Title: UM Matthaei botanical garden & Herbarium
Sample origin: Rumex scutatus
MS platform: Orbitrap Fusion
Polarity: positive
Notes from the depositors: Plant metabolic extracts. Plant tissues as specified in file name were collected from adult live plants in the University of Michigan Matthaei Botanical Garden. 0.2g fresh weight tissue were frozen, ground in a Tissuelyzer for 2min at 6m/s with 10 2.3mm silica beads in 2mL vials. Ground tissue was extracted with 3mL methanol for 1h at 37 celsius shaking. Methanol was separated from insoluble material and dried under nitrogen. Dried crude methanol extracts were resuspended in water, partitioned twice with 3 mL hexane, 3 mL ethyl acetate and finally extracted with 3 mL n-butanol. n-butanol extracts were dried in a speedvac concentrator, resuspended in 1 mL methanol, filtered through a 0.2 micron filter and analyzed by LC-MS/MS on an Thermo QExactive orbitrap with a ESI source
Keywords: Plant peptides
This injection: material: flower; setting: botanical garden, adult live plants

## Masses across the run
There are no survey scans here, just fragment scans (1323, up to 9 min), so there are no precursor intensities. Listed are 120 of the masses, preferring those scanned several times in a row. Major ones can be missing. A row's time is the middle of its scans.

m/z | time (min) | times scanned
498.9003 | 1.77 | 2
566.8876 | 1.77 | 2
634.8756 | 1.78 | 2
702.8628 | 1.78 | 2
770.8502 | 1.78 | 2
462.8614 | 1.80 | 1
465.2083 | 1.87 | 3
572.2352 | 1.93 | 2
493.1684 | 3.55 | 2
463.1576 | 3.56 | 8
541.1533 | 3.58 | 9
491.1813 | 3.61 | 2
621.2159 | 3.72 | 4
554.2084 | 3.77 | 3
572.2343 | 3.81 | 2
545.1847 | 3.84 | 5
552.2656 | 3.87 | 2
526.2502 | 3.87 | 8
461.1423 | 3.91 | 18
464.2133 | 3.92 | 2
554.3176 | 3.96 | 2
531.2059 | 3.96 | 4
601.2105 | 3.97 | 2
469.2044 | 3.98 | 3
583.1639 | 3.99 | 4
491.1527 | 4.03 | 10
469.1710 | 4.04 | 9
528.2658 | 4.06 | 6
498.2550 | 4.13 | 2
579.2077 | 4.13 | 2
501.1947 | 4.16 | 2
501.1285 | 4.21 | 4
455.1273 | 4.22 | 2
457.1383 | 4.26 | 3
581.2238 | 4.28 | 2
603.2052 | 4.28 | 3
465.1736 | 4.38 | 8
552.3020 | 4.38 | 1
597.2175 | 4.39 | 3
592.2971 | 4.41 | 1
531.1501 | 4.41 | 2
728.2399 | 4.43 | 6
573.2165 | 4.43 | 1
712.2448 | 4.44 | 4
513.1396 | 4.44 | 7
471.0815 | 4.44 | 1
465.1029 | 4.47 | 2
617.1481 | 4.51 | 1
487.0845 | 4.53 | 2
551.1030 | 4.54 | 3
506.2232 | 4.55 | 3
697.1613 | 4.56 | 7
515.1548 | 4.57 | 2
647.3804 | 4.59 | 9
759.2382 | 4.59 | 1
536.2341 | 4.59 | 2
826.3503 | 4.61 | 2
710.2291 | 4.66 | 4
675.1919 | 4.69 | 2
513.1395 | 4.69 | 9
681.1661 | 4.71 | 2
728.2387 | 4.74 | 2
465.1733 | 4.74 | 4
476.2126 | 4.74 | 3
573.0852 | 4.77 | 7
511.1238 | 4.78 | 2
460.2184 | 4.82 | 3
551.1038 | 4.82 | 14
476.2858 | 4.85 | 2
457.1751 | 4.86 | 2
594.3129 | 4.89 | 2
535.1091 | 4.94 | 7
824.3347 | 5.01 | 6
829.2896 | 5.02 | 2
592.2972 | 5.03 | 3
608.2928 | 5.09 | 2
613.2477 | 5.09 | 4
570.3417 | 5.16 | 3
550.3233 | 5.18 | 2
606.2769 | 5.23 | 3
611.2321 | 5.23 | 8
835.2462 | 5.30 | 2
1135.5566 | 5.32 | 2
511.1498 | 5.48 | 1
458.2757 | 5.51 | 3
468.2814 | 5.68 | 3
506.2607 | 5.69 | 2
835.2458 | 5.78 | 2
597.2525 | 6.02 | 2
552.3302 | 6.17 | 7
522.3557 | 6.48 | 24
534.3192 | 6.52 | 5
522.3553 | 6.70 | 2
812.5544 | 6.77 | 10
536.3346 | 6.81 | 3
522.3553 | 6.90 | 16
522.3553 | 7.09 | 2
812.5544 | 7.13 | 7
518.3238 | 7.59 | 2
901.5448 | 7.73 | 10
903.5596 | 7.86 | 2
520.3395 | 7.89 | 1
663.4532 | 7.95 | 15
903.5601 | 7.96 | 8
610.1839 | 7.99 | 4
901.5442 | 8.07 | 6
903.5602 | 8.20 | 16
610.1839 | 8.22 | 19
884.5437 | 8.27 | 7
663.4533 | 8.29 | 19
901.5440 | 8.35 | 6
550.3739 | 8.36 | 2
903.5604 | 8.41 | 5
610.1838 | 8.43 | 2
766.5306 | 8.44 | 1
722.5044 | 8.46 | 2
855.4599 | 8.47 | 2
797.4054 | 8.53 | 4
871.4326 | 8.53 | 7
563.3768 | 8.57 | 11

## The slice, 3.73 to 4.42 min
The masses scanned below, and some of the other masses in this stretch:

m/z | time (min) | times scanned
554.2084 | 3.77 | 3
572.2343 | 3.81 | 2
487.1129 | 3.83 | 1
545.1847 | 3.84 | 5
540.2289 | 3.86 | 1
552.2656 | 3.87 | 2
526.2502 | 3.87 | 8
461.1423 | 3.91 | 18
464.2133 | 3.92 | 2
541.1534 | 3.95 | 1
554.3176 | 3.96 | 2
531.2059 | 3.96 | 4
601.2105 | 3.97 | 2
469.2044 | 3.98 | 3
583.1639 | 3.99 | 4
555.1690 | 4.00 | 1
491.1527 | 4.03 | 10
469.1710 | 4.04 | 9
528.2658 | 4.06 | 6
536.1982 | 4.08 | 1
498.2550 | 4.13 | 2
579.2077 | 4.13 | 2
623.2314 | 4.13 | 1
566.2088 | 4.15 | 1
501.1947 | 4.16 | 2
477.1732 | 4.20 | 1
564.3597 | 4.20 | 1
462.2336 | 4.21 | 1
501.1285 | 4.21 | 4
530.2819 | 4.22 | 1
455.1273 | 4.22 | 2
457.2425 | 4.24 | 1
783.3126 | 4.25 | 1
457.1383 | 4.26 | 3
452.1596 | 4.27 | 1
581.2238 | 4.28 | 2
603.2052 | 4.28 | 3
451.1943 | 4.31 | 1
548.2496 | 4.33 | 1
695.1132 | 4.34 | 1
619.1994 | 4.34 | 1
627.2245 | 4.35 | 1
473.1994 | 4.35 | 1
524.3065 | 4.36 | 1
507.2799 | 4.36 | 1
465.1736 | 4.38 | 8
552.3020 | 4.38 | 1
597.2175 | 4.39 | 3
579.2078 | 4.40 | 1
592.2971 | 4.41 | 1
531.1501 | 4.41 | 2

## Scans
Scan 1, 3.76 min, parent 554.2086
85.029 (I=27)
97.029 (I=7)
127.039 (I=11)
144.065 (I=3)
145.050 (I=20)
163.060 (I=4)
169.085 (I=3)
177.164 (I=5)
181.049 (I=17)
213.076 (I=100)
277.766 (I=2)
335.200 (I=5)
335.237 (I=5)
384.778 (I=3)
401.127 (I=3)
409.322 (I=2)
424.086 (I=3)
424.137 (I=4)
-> Likely formula C22H32O15 ([M+NH4]+, ion C22H36NO15+). Confidence 0.98. Likely class: Tannins.
Peaks:
  85.029 = C4H5O2+
  97.029 = C5H5O2+
  127.039 = C6H7O3+
  145.050 = C6H9O4+
  177.164 = C13H21+
  181.049 = C9H9O4+
  213.076 = C10H13O5+

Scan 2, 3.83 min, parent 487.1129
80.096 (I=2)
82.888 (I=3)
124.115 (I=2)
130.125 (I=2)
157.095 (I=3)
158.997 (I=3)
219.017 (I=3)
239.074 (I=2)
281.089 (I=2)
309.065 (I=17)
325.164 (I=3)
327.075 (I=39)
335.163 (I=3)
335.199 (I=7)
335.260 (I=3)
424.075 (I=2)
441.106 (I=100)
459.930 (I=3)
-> Likely metal adduct ion. Confidence 0.55.

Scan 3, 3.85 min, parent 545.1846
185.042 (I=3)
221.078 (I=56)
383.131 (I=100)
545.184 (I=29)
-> Likely formula C22H34O14 ([M+Na]+, ion C22H34NaO14+). Confidence 1.00.
Peaks:
  221.078 = C10H14NaO4+
  383.131 = C16H24NaO9+
  545.184 = C22H34NaO14+ precursor
Chance of each structure for C22H34O14 [M+Na]+:
  CC1CCC2C(C(=O)OC3OC(CO)C(O)C(O)C3O)=COC(OC3OC(CO)C(O)C(O)C3O)C12: 0.10
  other: 0.90

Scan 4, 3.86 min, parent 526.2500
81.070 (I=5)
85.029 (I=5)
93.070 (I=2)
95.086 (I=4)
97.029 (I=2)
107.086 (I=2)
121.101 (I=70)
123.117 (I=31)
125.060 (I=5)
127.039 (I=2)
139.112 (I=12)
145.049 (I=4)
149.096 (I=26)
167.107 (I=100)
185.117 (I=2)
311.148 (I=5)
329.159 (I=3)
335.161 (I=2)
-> [M+NH4]+ of C22H36O13; a weak lead is CC(=CCOC1OC(CO)C(O)C(O)C1O)CCC=C(C)C(=O)OC1OC(CO)C(O)C(O)C1O or something close to it. Confidence 0.51.
Peaks:
  81.070 = C6H9+
  85.029 = C4H5O2+
  121.101 = C9H13+
  123.117 = C9H15+
  125.060 = C7H9O2+
  139.112 = C9H15O+
  149.096 = C10H13O+
  167.107 = C10H15O2+
Chance of each structure for C22H36O13 [M+NH4]+:
  CC(=CCOC1OC(CO)C(O)C(O)C1O)CCC=C(C)C(=O)OC1OC(CO)C(O)C(O)C1O: 0.20
  6-O-Oleuropeoylsucrose, CC(C)(O)C1CC=C(C(=O)OCC2OC(OC3(CO)OC(CO)C(O)C3O)C(O)C(O)C2O)CC1: 0.03
  other: 0.77

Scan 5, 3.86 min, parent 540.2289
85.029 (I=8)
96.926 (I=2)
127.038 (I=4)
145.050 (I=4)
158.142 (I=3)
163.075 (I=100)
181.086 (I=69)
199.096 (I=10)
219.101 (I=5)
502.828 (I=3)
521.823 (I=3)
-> Appears at about the same time as scan 3, and the two masses fit one molecule, C22H34O14, as [M+Na]+ there and [M+NH4]+ here. The ion is then C22H38NO14+.
Peaks:
  85.029 = C4H5O2+
  163.075 = C10H11O2+
  181.086 = C10H13O3+
  199.096 = C10H15O4+
  219.101 = C13H15O3+

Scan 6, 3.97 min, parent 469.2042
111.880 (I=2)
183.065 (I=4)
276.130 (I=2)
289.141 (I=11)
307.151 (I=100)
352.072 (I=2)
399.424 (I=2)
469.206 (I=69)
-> [M+Na]+ of C21H34O10; a weak lead is CC(=CCC(COC1OC(CO)C(O)C(O)C1O)C(C)C(=O)O)CC1CC(C)C(=O)O1 or something close to it. Confidence 0.60.
Peaks:
  183.065 = C9H11O4+
  289.141 = C15H22NaO4+
  307.151 = C15H24NaO5+
  469.206 = C21H34NaO10+ precursor
Chance of each structure for C21H34O10 [M+Na]+:
  CC(=CCC(COC1OC(CO)C(O)C(O)C1O)C(C)C(=O)O)CC1CC(C)C(=O)O1: 0.23
  other: 0.77

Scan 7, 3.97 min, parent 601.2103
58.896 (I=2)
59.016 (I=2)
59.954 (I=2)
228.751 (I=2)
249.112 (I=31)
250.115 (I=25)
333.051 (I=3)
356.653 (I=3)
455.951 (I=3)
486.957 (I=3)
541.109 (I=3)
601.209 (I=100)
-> Likely formula C34H32O10 ([M+H]+, ion C34H33O10+). A better scan would help confirm this. Confidence 0.71.
Peaks:
  249.112 = C14H17O4+
  601.209 = C34H33O10+ precursor

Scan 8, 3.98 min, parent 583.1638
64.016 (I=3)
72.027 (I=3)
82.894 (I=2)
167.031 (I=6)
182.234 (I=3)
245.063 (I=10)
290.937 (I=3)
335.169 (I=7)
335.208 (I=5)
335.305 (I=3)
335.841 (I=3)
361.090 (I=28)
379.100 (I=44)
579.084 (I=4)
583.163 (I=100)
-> [M+Na]+ of C24H32O15; a weak lead is COc1cc(C=CC(=O)OC2C(O)C(CO)OC2(CO)OC2OC(COC(C)=O)C(O)C(O)C2O)ccc1O or something close to it. Confidence 0.52. Likely class: Cinnamic acids and derivatives.
Peaks:
  167.031 = C6H8NaO4+
  245.063 = C8H14NaO7+
  361.090 = C16H18NaO8+
  379.100 = C16H20NaO9+
  583.163 = C24H32NaO15+ precursor
Chance of each structure for C24H32O15 [M+Na]+:
  COc1cc(C=CC(=O)OC2C(O)C(CO)OC2(CO)OC2OC(COC(C)=O)C(O)C(O)C2O)ccc1O: 0.18
  COc1cc(C=CC(=O)OCC2OC(CO)(OC3OC(COC(C)=O)C(O)C(O)C3O)C(O)C2O)ccc1O: 0.09
  COc1cc(C=CC(=O)OC2C(O)C(CO)OC2(CO)OC2OC(CO)C(O)C(O)C2OC(C)=O)ccc1O (in silico): 0.06
  other: 0.67

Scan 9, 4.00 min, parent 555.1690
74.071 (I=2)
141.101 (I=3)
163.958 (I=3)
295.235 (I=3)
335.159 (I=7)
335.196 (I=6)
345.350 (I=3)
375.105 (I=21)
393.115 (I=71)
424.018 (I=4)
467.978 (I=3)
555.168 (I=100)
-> Tentative composition C23H32NaO14+. Confidence 0.89.
Peaks:
  375.105 = C17H20NaO8+
  393.115 = C17H22NaO9+
  555.168 = C23H32NaO14+ precursor

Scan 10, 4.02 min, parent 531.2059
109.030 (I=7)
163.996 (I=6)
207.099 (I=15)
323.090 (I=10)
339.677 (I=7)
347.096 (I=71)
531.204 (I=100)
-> Likely formula C22H36O13 ([M+Na]+, ion C22H36NaO13+). Confidence 0.99.
Peaks:
  207.099 = C10H16NaO3+
  347.096 = C12H20NaO10+
  531.204 = C22H36NaO13+ precursor

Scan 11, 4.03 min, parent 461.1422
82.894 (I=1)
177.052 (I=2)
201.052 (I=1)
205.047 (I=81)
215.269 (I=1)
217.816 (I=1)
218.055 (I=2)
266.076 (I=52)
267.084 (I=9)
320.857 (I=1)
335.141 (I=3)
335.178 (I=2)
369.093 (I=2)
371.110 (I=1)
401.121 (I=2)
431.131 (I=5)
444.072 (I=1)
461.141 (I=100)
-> Likely formula C21H26O10 ([M+Na]+, ion C21H26NaO10+). Confidence 0.88.
Peaks:
  205.047 = C9H10NaO4+
  266.076 = C11H15NaO6+•
  267.084 = C11H16NaO6+
  431.131 = C20H24NaO9+
  461.141 = C21H26NaO10+ precursor
Chance of each structure for C21H26O10 [M+Na]+:
  COc1cc(C(=O)C(CO)Oc2c(OC)cc(C(O)C(O)CO)cc2OC)ccc1O (in silico): 0.23
  other: 0.77

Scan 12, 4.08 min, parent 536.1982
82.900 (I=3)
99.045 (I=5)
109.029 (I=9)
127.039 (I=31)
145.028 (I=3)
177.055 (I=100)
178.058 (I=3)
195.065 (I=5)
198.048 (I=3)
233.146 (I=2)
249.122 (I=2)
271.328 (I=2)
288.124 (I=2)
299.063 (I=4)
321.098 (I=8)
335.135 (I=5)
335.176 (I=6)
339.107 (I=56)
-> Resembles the [M+NH4]+ spectrum of Fructofuranosyl 6-O-(4-hydroxybenzoyl)-alpha-D-glucopyranoside (O=C(OCC1OC(OC2(CO)OC(CO)C(O)C2O)C(O)C(O)C1O)c1ccc(O)cc1, m/z 480.1712); the precursor differs by +C3H4O. Ion C22H34NO14+, neutral C22H30O14. The link is tentative.
Peaks:
  99.045 = C5H7O2+
  109.029 = C6H5O2+
  127.039 = C6H7O3+
  177.055 = C10H9O3+
  195.065 = C10H11O4+
  339.107 = C16H19O8+

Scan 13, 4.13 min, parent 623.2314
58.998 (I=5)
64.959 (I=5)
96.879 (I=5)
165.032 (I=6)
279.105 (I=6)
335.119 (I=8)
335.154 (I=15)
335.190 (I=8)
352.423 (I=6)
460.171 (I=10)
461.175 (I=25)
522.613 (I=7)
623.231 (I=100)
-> Tentative composition C28H40NaO14+. A better scan would help confirm this.

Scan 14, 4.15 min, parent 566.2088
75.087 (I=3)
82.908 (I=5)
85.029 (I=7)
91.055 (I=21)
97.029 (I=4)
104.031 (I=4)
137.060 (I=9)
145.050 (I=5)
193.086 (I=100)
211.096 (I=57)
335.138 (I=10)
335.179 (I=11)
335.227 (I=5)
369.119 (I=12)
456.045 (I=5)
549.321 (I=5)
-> Likely formula C23H32O15 ([M+NH4]+, ion C23H36NO15+). Confidence 0.97.
Peaks:
  85.029 = C4H5O2+
  91.055 = C7H7+
  97.029 = C5H5O2+
  137.060 = C8H9O2+
  145.050 = C6H9O4+
  193.086 = C11H13O3+
  211.096 = C11H15O4+
  369.119 = C17H21O9+

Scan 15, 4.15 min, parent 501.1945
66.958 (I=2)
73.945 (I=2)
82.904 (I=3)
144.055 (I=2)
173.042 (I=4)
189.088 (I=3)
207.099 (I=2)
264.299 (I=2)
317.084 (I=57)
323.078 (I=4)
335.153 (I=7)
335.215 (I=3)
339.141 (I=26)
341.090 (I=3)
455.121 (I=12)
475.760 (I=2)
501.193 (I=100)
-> Likely formula C21H34O12 ([M+Na]+, ion C21H34NaO12+). Confidence 0.93.
Peaks:
  173.042 = C5H10NaO5+
  189.088 = C10H14NaO2+
  207.099 = C10H16NaO3+
  317.084 = C11H18NaO9+
  339.141 = C15H24NaO7+
  501.193 = C21H34NaO12+ precursor
Chance of each structure for C21H34O12 [M+Na]+:
  CC(C)(O)C1CC=C(C(=O)OC2OC(COC3OCC(O)C(O)C3O)C(O)C(O)C2O)CC1: 0.23
  CC(C)(O)C1CC=C(C(=O)OC2OC(COC3OCC(O)(CO)C3O)C(O)C(O)C2O)CC1 (in silico): 0.06
  other: 0.71

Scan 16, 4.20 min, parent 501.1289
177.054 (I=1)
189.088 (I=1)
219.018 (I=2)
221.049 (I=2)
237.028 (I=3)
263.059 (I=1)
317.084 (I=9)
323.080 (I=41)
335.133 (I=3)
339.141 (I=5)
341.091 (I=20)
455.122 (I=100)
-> Tentative formulas, best first: C19H25N4O10S+ 0.37.

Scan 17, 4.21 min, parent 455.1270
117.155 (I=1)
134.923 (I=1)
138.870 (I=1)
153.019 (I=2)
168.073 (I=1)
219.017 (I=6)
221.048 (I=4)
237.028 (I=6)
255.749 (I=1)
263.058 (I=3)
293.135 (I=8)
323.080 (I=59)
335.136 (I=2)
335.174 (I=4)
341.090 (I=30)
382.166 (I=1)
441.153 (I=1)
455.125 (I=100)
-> Tentative formulas, best first: C23H23N2O6S+ 0.39.

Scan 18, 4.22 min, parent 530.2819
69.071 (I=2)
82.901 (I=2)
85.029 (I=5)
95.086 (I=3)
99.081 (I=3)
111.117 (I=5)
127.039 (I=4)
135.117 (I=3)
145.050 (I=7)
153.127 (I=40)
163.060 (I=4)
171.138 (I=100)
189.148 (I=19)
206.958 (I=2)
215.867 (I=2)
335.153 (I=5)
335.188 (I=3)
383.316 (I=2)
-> Likely formula C22H40O13 ([M+NH4]+, ion C22H44NO13+). Confidence 0.98.
Peaks:
  85.029 = C4H5O2+
  111.117 = C8H15+
  145.050 = C6H9O4+
  153.127 = C10H17O+
  163.060 = C6H11O5+
  171.138 = C10H19O2+
  189.148 = C10H21O3+

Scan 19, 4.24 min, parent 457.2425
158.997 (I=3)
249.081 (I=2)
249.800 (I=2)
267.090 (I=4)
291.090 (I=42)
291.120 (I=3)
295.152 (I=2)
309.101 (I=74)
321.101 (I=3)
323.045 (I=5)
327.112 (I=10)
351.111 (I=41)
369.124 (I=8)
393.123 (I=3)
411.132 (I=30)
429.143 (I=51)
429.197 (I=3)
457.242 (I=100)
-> Tentative composition C21H38NaO9+. A better scan would help confirm this. Much of the strong signal is not assigned to this ion.

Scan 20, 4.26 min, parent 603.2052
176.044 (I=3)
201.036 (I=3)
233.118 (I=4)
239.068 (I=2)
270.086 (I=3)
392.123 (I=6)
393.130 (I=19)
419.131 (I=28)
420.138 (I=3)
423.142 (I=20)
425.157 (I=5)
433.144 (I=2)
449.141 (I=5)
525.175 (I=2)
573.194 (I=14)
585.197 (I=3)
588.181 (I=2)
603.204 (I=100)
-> Likely formula C28H36O13 ([M+Na]+, ion C28H36NaO13+). Confidence 0.98.
Peaks:
  233.118 = C14H17O3+
  239.068 = C13H12NaO3+
  392.123 = C21H21NaO6+•
  393.130 = C21H22NaO6+
  419.131 = C19H24NaO9+
  420.138 = C19H25NaO9+•
  423.142 = C22H24NaO7+
  425.157 = C22H26NaO7+
  449.141 = C20H26NaO10+
  573.194 = C27H34NaO12+
  585.197 = C28H34NaO12+
  603.204 = C28H36NaO13+ precursor

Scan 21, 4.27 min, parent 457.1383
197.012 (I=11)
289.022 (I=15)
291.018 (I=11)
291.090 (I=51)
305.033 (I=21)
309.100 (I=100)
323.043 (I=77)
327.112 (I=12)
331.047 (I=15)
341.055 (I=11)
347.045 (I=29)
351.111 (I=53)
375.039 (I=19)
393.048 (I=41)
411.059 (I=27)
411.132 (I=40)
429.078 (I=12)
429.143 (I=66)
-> Precursor loses CO to 429.143, CH2O2 to 411.132. Tentative formulas, best first: C18H25N4O8S+ 0.18.

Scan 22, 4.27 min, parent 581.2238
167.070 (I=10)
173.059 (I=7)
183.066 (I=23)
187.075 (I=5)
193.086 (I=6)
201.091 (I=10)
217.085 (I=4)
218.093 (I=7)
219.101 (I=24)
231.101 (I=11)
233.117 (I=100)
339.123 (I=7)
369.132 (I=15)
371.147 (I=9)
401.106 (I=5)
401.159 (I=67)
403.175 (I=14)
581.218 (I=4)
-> Elutes with scan 20, and the two masses fit one molecule, C28H36O13, as [M+Na]+ there and [M+H]+ here. The ion is then C28H37O13+.
Peaks:
  167.070 = C9H11O3+
  173.059 = C11H9O2+
  183.066 = C9H11O4+
  187.075 = C12H11O2+
  193.086 = C11H13O3+
  201.091 = C13H13O2+
  219.101 = C13H15O3+
  231.101 = C14H15O3+
  233.117 = C14H17O3+
  339.123 = C20H19O5+
  401.106 = C17H21O11+
  401.159 = C22H25O7+
  403.175 = C22H27O7+
  581.218 = C28H37O13+ precursor

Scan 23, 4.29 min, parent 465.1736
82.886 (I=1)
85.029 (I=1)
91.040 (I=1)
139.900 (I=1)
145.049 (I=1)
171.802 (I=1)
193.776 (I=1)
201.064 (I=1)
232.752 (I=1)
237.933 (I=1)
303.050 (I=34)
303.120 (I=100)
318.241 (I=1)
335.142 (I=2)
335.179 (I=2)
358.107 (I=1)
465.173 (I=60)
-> Likely formula C21H30O10 ([M+Na]+, ion C21H30NaO10+). Confidence 0.99.
Peaks:
  303.120 = C15H20NaO5+
  465.173 = C21H30NaO10+ precursor

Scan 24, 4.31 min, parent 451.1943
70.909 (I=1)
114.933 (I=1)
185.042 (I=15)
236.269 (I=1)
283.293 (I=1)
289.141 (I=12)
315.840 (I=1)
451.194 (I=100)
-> Ion formula C21H32NaO9+; adduct and structure open. Confidence 0.95.
Peaks:
  185.042 = C6H10NaO5+
  289.141 = C15H22NaO4+
  451.194 = C21H32NaO9+ precursor
Chance of each structure for C21H32O9 [M+Na]+:
  CC1C(O)CC2C13CCC(C)(C(=O)C3)C2(C)C(=O)OC1OC(CO)C(O)C(O)C1O: 0.20
  other: 0.80

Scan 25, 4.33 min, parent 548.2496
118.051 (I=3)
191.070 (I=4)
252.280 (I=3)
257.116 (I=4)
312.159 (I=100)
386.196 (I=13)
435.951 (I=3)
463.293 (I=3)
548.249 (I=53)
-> Precursor loses C6H10O5 to 386.196. Tentative formulas, best first: C28H38NO10+ 0.64; C23H43NNaO10S+ 0.10. If C28H38NO10+: peaks explained: 386.196 C22H28NO5+, 312.159 C19H22NO3+.

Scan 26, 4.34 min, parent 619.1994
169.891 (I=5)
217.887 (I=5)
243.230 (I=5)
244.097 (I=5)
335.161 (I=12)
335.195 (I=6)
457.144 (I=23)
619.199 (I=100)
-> Ion formula C28H36NaO14+; adduct and structure open. A better scan would help confirm this.

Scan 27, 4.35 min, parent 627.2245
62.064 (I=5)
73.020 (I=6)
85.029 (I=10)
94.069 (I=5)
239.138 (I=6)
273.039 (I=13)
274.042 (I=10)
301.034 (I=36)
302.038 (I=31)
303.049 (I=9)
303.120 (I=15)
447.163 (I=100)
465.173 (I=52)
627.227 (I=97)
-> Tentative composition C27H40NaO15+. Confidence 0.60.
Peaks:
  85.029 = C4H5O2+
  301.034 = C15H9O7+
  303.120 = C15H20NaO5+
  447.163 = C21H28NaO9+
  465.173 = C21H30NaO10+
  627.227 = C27H40NaO15+ precursor

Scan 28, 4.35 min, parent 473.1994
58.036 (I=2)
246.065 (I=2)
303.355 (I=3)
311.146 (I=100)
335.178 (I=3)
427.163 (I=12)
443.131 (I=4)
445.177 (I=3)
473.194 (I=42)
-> Likely formula C20H34O11 ([M+Na]+, ion C20H34NaO11+). Confidence 0.94.
Peaks:
  311.146 = C14H24NaO6+
Chance of each structure for C20H34O11 [M+Na]+:
  CC(CC=CCC(C)C(CC(=O)O)OC1OC(CO)C(O)C(O)C1O)C(O)CC(=O)O: 0.24
  other: 0.76

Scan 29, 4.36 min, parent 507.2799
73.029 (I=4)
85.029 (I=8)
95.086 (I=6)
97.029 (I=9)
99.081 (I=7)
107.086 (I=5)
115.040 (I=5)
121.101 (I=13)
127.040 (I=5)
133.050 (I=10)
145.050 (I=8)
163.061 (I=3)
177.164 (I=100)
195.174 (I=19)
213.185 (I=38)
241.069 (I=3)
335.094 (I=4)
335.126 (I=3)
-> Likely formula C24H42O11 ([M+H]+, ion C24H43O11+). Confidence 0.86. Likely class: Prenol lipids.
Peaks:
  85.029 = C4H5O2+
  95.086 = C7H11+
  97.029 = C5H5O2+
  99.081 = C6H11O+
  107.086 = C8H11+
  115.040 = C5H7O3+
  121.101 = C9H13+
  127.040 = C6H7O3+
  133.050 = C5H9O4+
  145.050 = C6H9O4+
  177.164 = C13H21+
  195.174 = C13H23O+
  213.185 = C13H25O2+

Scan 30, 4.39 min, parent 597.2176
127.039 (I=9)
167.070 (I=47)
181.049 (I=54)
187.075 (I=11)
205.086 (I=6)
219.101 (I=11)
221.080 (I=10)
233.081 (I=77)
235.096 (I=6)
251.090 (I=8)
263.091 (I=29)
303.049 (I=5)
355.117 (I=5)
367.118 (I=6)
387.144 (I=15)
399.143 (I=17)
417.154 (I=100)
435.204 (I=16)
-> [M+H]+ of C28H36O14; a weak lead is COc1cc(C(=O)C2COC(c3cc(OC)c(OC4OC(CO)C(O)C(O)C4O)c(OC)c3)C2CO)cc(OC)c1O or something close to it. Confidence 0.52. Likely class: Lignan glycosides.
Peaks:
  127.039 = C6H7O3+
  167.070 = C9H11O3+
  181.049 = C9H9O4+
  187.075 = C12H11O2+
  205.086 = C12H13O3+
  219.101 = C13H15O3+
  221.080 = C12H13O4+
  233.081 = C13H13O4+
  235.096 = C13H15O4+
  251.090 = C13H15O5+
  263.091 = C14H15O5+
  303.049 = C15H11O7+
  355.117 = C20H19O6+
  387.144 = C21H23O7+
  399.143 = C22H23O7+
  417.154 = C22H25O8+
  435.204 = C23H31O8+

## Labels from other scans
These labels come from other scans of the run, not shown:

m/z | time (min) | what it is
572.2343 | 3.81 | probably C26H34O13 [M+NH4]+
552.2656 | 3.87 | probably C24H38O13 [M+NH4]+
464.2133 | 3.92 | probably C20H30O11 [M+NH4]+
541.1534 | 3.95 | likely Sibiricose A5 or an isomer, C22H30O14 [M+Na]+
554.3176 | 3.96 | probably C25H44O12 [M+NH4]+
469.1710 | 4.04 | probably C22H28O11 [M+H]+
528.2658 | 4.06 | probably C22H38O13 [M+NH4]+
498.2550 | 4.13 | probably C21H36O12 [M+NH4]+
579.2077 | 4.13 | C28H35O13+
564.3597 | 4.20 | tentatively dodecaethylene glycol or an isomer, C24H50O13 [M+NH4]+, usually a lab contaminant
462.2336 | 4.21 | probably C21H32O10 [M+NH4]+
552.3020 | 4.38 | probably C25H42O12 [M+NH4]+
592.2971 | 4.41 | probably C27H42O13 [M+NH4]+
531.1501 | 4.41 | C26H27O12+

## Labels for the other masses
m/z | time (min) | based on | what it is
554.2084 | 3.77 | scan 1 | probably C22H32O15 [M+NH4]+
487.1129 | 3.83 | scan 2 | probably a metal adduct ion
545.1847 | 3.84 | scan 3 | probably C22H34O14 [M+Na]+
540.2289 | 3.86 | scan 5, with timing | probably [M+NH4]+ of the molecule that gives 545.1847 (C22H34O14)
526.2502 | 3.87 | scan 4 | tentatively CC(=CCOC1OC(CO)C(O)C(O)C1O)CCC=C(C)C(=O)OC1OC(CO)C(O)C(O)C1O or an isomer, C22H36O13 [M+NH4]+
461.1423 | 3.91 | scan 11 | probably C21H26O10 [M+Na]+
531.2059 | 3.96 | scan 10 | probably C22H36O13 [M+Na]+
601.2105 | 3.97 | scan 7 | probably C34H32O10 [M+H]+
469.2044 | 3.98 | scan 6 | tentatively CC(=CCC(COC1OC(CO)C(O)C(O)C1O)C(C)C(=O)O)CC1CC(C)C(=O)O1 or an isomer, C21H34O10 [M+Na]+
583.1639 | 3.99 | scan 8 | tentatively COc1cc(C=CC(=O)OC2C(O)C(CO)OC2(CO)OC2OC(COC(C)=O)C(O)C(O)C2O)ccc1O or an isomer, C24H32O15 [M+Na]+
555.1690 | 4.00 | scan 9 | tentatively C23H32NaO14+
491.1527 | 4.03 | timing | probably [M+Na]+ of the molecule that gives 469.1710 (C22H28O11)
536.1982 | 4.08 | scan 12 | probably C22H30O14 [M+NH4]+
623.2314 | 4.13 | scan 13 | tentatively C28H40NaO14+
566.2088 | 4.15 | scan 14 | probably C23H32O15 [M+NH4]+
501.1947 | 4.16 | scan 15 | probably C21H34O12 [M+Na]+
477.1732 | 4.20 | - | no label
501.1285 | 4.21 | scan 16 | no label
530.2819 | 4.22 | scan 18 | probably C22H40O13 [M+NH4]+
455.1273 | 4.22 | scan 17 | no label
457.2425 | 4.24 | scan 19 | tentatively C21H38NaO9+ (the spectrum may be mixed)
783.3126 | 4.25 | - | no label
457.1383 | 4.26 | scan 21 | no label
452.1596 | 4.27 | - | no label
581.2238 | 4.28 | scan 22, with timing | probably [M+H]+ of the molecule that gives 603.2052 (C28H36O13)
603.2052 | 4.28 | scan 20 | probably C28H36O13 [M+Na]+
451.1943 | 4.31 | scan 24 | C21H32NaO9+
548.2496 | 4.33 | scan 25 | no label
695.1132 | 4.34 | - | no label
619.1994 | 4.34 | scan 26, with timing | probably [M+Na]+ of the molecule that gives 597.2175 (C28H36O14)
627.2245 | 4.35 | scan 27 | tentatively C27H40NaO15+
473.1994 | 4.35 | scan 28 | probably C20H34O11 [M+Na]+
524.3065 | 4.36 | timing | probably [M+NH4]+ of the molecule that gives 507.2799 (C24H42O11)
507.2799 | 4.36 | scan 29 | probably C24H42O11 [M+H]+
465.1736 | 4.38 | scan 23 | probably C21H30O10 [M+Na]+
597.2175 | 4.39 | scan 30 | tentatively COc1cc(C(=O)C2COC(c3cc(OC)c(OC4OC(CO)C(O)C(O)C4O)c(OC)c3)C2CO)cc(OC)c1O or an isomer, C28H36O14 [M+H]+
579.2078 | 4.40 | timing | probably [M+H-H2O]+ of the molecule that gives 597.2175 (C28H36O14)

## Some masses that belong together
- At 3.84 min, 2 masses probably come from one molecule, C22H34O14: 545.1847 [M+Na]+ and 540.2289 [M+NH4]+.
- At 4.04 min, 2 masses probably come from one molecule, C22H28O11: 469.1710 [M+H]+ and 491.1527 [M+Na]+.
- At 4.28 min, 2 masses probably come from one molecule, C28H36O13: 603.2052 [M+Na]+ and 581.2238 [M+H]+.
- At 4.36 min, 2 masses probably come from one molecule, C24H42O11: 507.2799 [M+H]+ and 524.3065 [M+NH4]+.
- At 4.39 min, 3 masses probably come from one molecule, tentatively COc1cc(C(=O)C2COC(c3cc(OC)c(OC4OC(CO)C(O)C(O)C4O)c(OC)c3)C2CO)cc(OC)c1O or an isomer (C28H36O14): 597.2175 [M+H]+, 619.1994 [M+Na]+ and 579.2078 [M+H-H2O]+.